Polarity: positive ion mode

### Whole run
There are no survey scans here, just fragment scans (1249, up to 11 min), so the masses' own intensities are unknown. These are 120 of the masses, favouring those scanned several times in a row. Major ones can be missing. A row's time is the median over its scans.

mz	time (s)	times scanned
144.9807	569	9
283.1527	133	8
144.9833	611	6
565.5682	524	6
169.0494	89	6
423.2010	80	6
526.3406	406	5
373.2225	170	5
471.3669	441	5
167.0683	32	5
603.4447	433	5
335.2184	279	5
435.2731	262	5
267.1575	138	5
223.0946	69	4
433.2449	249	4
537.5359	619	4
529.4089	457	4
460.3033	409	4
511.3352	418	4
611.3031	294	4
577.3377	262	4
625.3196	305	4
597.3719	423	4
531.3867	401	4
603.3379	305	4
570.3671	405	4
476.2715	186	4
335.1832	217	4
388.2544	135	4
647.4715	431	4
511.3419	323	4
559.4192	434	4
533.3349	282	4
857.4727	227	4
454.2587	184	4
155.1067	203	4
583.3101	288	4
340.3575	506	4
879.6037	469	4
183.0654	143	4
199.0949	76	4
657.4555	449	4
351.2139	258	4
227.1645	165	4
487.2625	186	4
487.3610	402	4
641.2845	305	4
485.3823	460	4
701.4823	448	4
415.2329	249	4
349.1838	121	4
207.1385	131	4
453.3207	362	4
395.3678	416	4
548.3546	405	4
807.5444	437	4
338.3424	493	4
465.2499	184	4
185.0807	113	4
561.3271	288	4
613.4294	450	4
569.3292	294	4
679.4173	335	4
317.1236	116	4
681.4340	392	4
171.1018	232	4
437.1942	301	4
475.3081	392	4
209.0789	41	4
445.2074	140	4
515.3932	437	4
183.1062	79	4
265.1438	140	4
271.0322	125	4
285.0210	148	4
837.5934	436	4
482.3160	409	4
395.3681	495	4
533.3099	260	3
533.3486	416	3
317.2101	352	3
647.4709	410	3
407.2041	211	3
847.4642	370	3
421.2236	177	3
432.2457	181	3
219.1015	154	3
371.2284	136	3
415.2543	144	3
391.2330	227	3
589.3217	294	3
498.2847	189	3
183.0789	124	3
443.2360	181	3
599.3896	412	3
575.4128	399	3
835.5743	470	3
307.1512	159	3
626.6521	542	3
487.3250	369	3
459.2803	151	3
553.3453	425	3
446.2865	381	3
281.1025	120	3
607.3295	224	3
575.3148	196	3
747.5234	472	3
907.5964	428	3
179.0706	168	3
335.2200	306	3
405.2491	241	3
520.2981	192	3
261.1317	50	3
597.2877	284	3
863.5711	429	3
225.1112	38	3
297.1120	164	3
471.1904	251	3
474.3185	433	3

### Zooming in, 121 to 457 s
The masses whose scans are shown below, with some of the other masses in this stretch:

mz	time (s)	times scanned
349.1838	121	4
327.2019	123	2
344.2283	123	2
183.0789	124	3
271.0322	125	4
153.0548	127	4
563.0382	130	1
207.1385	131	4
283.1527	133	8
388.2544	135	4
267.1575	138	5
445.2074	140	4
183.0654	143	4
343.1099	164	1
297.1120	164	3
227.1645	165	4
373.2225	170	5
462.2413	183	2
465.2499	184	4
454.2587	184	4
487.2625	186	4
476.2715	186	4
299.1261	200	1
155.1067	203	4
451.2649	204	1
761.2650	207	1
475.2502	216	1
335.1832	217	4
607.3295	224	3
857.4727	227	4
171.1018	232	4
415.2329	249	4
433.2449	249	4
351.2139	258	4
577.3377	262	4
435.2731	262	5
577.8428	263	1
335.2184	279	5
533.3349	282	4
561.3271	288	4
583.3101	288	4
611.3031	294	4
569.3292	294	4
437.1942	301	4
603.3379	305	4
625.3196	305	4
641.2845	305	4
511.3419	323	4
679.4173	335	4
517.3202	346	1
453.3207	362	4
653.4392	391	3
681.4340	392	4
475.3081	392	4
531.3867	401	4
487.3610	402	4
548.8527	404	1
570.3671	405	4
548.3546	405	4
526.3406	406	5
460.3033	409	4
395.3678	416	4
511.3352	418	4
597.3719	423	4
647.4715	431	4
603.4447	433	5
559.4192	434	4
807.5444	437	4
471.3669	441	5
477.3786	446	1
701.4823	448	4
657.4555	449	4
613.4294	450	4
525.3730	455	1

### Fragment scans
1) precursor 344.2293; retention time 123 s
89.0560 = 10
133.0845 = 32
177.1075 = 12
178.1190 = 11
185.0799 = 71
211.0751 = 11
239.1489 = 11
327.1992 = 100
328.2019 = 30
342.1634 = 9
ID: Tentatively heptaethylene glycol, OCCOCCOCCOCCOCCOCCOCCO (C14H30O8, [M+NH4]+). A better scan would help confirm this.
Ranked candidates for C14H30O8 [M+NH4]+:
- heptaethylene glycol, OCCOCCOCCOCCOCCOCCOCCO 0.53
- other 0.47
Fragment ions:
- m/z 185.0799 C9H13O4+
- m/z 239.1489 C10H23O6+ loss of C4H11NO2
- m/z 327.1992 C14H31O8+ loss of NH3

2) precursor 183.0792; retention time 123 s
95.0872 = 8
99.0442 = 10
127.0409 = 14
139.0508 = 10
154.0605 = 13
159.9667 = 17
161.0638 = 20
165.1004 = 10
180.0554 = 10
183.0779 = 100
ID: No formula scored well. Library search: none.

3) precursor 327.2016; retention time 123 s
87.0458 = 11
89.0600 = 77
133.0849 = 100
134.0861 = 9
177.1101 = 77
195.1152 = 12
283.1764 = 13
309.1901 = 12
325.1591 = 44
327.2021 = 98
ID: Appears at about the same time as scan 1, and the two masses fit one molecule, C14H30O8, as [M+NH4]+ there and [M+H]+ here. [M+H]+ of C14H30O8: heptaethylene glycol, OCCOCCOCCOCCOCCOCCOCCO. Likely class: Organooxygen compounds.
Ranked candidates for C14H30O8 [M+H]+:
- heptaethylene glycol, OCCOCCOCCOCCOCCOCCOCCO 1.00
- other 0.00
Fragment ions:
- m/z 89.0600 C4H9O2+ (*CCOCCO)
- m/z 133.0849 C6H13O3+ (*CCOCCOCCO)
- m/z 309.1901 C14H29O7+ loss of H2O
- m/z 327.2021 C14H31O8+ (precursor)

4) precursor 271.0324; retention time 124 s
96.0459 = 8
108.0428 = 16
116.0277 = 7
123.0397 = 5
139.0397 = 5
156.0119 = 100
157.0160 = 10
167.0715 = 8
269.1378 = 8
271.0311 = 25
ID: Tentatively sulfamethizole, Cc1nnc(NS(=O)(=O)c2ccc(N)cc2)s1 (C9H10N4O2S2, [M+H]+). A better scan would help confirm this.
Ranked candidates for C9H10N4O2S2 [M+H]+:
- sulfamethizole, Cc1nnc(NS(=O)(=O)c2ccc(N)cc2)s1 0.54
- other 0.46
Fragment ions:
- m/z 108.0428 C4H4N4+•
- m/z 116.0277 C3H6N3S+ loss of C6H5NO2S
- m/z 156.0119 C6H6NO2S+ loss of C3H5N3S
- m/z 271.0311 C9H11N4O2S2+ (precursor)

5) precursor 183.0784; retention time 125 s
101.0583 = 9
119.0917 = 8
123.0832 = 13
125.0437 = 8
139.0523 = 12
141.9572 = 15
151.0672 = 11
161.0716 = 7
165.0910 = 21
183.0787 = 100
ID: Ion formula probably C6H16O4P+. A better scan would help confirm this.

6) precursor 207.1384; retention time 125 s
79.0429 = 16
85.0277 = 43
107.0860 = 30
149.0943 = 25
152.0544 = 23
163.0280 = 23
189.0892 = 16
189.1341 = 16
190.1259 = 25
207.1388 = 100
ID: Ion formula probably C13H19O2+.

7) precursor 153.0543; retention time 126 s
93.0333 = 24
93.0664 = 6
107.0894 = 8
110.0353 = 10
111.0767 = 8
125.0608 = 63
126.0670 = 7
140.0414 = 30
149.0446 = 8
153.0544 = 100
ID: Ion formula C8H9O3+; adduct and structure open.

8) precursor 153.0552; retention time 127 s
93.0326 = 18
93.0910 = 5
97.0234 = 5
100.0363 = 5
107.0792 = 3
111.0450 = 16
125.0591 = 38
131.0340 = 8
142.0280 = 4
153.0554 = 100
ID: C8H9O3+; most likely C8H8O3 as [M+H]+. No structure assigned. A better scan would help confirm this.
Ranked candidates for C8H8O3 [M+H]+:
- Vanillin, COc1cc(C=O)ccc1O 0.26
- other 0.74
Fragment ions:
- m/z 93.0326 C6H5O+ loss of C2H4O2
- m/z 125.0591 C7H9O2+ loss of CO
- m/z 153.0554 C8H9O3+ (precursor)

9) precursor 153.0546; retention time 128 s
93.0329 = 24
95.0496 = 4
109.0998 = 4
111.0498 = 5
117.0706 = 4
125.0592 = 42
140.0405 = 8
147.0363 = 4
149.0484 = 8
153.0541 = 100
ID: C8H9O3+; most likely C8H8O3 as [M+H]+. No structure assigned.
Ranked candidates for C8H8O3 [M+H]+:
- Vanillin, COc1cc(C=O)ccc1O 0.13
- 5-methoxy-4-oxocyclohexa-1,5-diene-1-carbaldehyde, COC1=CC(C=O)=CCC1=O 0.07
- 5-methoxy-3-methylcyclohexa-3,5-diene-1,2-dione, COC1=CC(=O)C(=O)C(C)=C1 0.05
- 6,7-dihydro-4H-furo[3,4-c]pyran-1-carbaldehyde, O=Cc1occ2c1CCOC2 0.03
- other 0.72
Fragment ions:
- m/z 93.0329 C6H5O+ loss of C2H4O2
- m/z 95.0496 C6H7O+ loss of C2H2O2
- m/z 125.0592 C7H9O2+ loss of CO
- m/z 153.0541 C8H9O3+ (precursor)

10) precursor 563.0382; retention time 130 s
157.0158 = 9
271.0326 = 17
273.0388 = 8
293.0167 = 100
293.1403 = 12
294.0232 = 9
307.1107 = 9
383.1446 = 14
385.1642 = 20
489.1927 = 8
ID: Appears at about the same time as scan 4, and together they fit one molecule, C9H10N4O2S2, as [M+H]+ there and [2M+Na]+ here. Without that clue: No formula scored well. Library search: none.

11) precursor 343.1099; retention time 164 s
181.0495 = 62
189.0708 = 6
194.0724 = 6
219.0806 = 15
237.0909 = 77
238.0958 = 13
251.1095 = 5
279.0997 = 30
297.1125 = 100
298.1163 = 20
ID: Formula candidates: C19H20O4P+, score 0.89. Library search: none.

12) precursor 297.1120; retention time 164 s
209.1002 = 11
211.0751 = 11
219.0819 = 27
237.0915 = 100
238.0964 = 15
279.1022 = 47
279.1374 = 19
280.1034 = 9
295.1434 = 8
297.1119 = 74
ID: C18H17O4+; most likely C18H16O4 as [M+H]+. No structure assigned. A better scan would help confirm this.
Fragment ions:
- m/z 211.0751 C14H11O2+ loss of C4H6O2
- m/z 237.0915 C16H13O2+ loss of C2H4O2
- m/z 279.1022 C18H15O3+ loss of H2O
- m/z 297.1119 C18H17O4+ (precursor)

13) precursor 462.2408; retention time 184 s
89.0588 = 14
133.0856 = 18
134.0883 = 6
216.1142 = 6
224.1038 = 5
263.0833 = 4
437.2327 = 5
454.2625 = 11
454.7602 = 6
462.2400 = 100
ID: By mass alone: 133.0856 C6H13O3+. Commonly read as 133.0856 (polyethylene glycol unit), though other structures fit. No formula scored well. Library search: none.

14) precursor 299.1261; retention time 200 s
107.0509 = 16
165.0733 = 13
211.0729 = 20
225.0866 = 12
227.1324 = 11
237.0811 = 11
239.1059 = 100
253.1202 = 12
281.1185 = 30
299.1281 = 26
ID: Losses from the precursor: CH2O2 to 253.1202. No formula scored well. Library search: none.

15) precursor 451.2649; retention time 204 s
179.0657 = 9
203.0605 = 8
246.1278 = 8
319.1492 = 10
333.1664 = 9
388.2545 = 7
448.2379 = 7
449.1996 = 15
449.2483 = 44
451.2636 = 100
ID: No formula scored well. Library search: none.

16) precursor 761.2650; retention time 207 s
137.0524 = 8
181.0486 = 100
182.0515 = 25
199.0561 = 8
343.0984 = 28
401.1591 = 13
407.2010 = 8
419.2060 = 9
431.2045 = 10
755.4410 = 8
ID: C37H45O17+; most likely C37H44O17 as [M+H]+. No structure assigned. A better scan would help confirm this.
Ranked candidates for C37H44O17 [M+H]+:
- COc1cc(C(=O)OCC2OC(Oc3c(OC)cc(C4OCC5C(c6cc(OC)c(O)c(OC)c6)OCC45)cc3OC)C(O)C(O)C2O)cc(OC)c1O (in silico) 0.19
- other 0.81
Fragment ions:
- m/z 181.0486 C9H9O4+
- m/z 401.1591 C22H25O7+
- m/z 407.2010 C29H27O2+
- m/z 419.2060 C23H31O7+
- m/z 431.2045 C24H31O7+

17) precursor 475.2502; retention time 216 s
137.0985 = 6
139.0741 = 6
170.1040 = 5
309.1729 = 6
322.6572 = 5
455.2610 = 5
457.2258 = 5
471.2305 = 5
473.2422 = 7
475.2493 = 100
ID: Ion formula probably C21H40NaO10+. Another ion of the same compound would help confirm this.

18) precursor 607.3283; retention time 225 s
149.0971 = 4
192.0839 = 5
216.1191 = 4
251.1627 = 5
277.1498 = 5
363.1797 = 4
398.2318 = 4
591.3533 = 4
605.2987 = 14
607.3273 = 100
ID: Ion formula probably C27H52NaO13+. Another ion of the same compound would help confirm this.

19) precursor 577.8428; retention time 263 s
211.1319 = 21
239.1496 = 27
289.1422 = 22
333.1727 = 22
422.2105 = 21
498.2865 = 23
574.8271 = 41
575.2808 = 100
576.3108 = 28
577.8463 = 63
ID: No formula scored well. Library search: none.

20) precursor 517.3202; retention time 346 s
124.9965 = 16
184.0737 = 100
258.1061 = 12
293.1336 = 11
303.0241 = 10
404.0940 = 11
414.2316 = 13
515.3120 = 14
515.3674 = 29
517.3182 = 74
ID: No formula scored well. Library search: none.

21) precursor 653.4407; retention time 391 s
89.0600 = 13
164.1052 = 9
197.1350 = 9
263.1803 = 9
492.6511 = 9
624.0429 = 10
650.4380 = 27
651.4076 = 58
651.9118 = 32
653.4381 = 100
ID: By mass alone: 89.0600 C4H9O2+. Commonly read as 89.0600 (polyethylene glycol unit), though other structures fit. No formula scored well. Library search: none.

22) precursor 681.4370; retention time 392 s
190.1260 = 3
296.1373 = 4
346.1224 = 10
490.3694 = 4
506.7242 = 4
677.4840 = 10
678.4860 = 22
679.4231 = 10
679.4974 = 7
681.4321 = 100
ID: No formula scored well. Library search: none.

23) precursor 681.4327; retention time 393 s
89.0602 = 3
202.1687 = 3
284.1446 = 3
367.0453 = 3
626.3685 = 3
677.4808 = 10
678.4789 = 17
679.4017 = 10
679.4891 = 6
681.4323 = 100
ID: By mass alone: 89.0602 C4H9O2+. Commonly read as 89.0602 (polyethylene glycol unit), though other structures fit. No formula scored well. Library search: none.

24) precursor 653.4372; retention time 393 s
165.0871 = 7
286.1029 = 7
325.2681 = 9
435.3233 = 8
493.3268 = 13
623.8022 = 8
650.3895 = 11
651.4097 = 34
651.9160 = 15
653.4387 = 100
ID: No formula scored well. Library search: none.

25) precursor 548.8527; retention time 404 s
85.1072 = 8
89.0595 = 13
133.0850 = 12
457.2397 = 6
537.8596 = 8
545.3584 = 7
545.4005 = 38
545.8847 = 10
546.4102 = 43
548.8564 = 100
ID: By mass alone: 89.0595 C4H9O2+. Commonly read as 89.0595 (polyethylene glycol unit), though other structures fit. No formula scored well. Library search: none.

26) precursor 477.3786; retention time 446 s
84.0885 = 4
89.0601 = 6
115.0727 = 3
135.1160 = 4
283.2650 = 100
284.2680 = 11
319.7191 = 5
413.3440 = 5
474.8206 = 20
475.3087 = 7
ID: Ion formula C26H53O7+; adduct and structure open. A better scan would help confirm this.

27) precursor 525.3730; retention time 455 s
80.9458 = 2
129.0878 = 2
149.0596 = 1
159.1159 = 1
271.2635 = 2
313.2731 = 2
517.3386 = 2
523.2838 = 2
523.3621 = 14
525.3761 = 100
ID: Ion formula probably C28H54NaO7+. A better scan would help confirm this.

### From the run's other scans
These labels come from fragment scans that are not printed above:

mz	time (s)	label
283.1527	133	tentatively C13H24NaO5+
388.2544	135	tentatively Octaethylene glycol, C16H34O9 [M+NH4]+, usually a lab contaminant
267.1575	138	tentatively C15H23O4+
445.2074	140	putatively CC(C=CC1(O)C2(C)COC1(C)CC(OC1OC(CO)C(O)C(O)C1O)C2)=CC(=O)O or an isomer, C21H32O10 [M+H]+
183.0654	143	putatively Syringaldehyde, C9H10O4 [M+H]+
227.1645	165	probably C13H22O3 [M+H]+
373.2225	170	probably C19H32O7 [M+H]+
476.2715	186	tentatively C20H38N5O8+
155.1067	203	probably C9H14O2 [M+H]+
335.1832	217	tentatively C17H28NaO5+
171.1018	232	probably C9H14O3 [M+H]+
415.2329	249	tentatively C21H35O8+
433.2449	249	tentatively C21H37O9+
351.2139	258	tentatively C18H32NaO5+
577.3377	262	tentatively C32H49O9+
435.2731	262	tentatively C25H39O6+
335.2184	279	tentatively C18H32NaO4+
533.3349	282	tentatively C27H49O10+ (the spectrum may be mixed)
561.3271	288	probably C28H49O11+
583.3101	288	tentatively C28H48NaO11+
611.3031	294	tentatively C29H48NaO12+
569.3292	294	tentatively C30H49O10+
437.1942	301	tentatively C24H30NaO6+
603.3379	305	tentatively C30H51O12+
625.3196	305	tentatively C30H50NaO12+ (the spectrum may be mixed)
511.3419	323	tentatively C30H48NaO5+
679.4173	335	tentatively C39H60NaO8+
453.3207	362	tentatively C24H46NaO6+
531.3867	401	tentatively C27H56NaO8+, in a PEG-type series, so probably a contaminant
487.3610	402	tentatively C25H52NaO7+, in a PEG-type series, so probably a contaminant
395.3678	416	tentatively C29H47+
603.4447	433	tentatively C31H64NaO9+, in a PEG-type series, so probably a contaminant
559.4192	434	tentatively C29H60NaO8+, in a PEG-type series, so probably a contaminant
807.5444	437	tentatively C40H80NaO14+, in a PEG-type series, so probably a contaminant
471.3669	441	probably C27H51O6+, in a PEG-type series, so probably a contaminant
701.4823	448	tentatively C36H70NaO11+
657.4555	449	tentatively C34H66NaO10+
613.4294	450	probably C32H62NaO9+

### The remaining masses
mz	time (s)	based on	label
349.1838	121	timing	probably [M+Na]+ of the molecule that gives 327.2019 (heptaethylene glycol), usually a lab contaminant
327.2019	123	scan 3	heptaethylene glycol, C14H30O8 [M+H]+, usually a lab contaminant
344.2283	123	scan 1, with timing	probably [M+NH4]+ of the molecule that gives 327.2019 (heptaethylene glycol), usually a lab contaminant
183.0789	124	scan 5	tentatively C6H16O4P+
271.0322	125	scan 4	tentatively sulfamethizole, C9H10N4O2S2 [M+H]+, often an added standard
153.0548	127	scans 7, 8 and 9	probably C8H8O3 [M+H]+
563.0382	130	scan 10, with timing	probably [2M+Na]+ of the molecule that gives 271.0322 (tentatively sulfamethizole), often an added standard
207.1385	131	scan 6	tentatively C13H19O2+
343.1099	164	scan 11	unlabelled
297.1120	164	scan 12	probably C18H16O4 [M+H]+
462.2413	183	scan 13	unlabelled
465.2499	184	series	likely an ethoxylated polymer, in a series with steps of C2H4O
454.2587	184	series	likely an ethoxylated polymer, in a series with steps of C2H4O
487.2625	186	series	likely an ethoxylated polymer, in a series with steps of C2H4O
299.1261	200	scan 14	unlabelled
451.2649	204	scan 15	unlabelled
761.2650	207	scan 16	probably C37H44O17 [M+H]+
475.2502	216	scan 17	tentatively C21H40NaO10+
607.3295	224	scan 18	tentatively C27H52NaO13+
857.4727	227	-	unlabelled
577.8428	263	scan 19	unlabelled
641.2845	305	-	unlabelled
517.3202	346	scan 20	unlabelled
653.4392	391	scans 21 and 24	unlabelled
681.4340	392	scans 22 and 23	unlabelled
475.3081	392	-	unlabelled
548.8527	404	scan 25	unlabelled
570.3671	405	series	likely an ethoxylated polymer, in a series with steps of C2H4O
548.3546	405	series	likely an ethoxylated polymer, in a series with steps of C2H4O
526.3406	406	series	likely an ethoxylated polymer, in a series with steps of C2H4O
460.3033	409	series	likely an ethoxylated polymer, in a series with steps of C2H4O
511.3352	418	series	likely an ethoxylated polymer, in a series with steps of C2H4O
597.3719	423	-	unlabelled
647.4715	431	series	likely an ethoxylated polymer, in a series with steps of C2H4O
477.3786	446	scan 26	probably C26H53O7+, in a PEG-type series, so probably a contaminant
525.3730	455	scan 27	tentatively C28H54NaO7+

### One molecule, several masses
- At 123 s, 3 masses probably come from one molecule, heptaethylene glycol (C14H30O8), usually a lab contaminant: 327.2019 [M+H]+, 349.1838 [M+Na]+ and 344.2283 [M+NH4]+.
- At 125 s, 2 masses probably come from one molecule, tentatively sulfamethizole (C9H10N4O2S2), often an added standard: 271.0322 [M+H]+ and 563.0382 [2M+Na]+.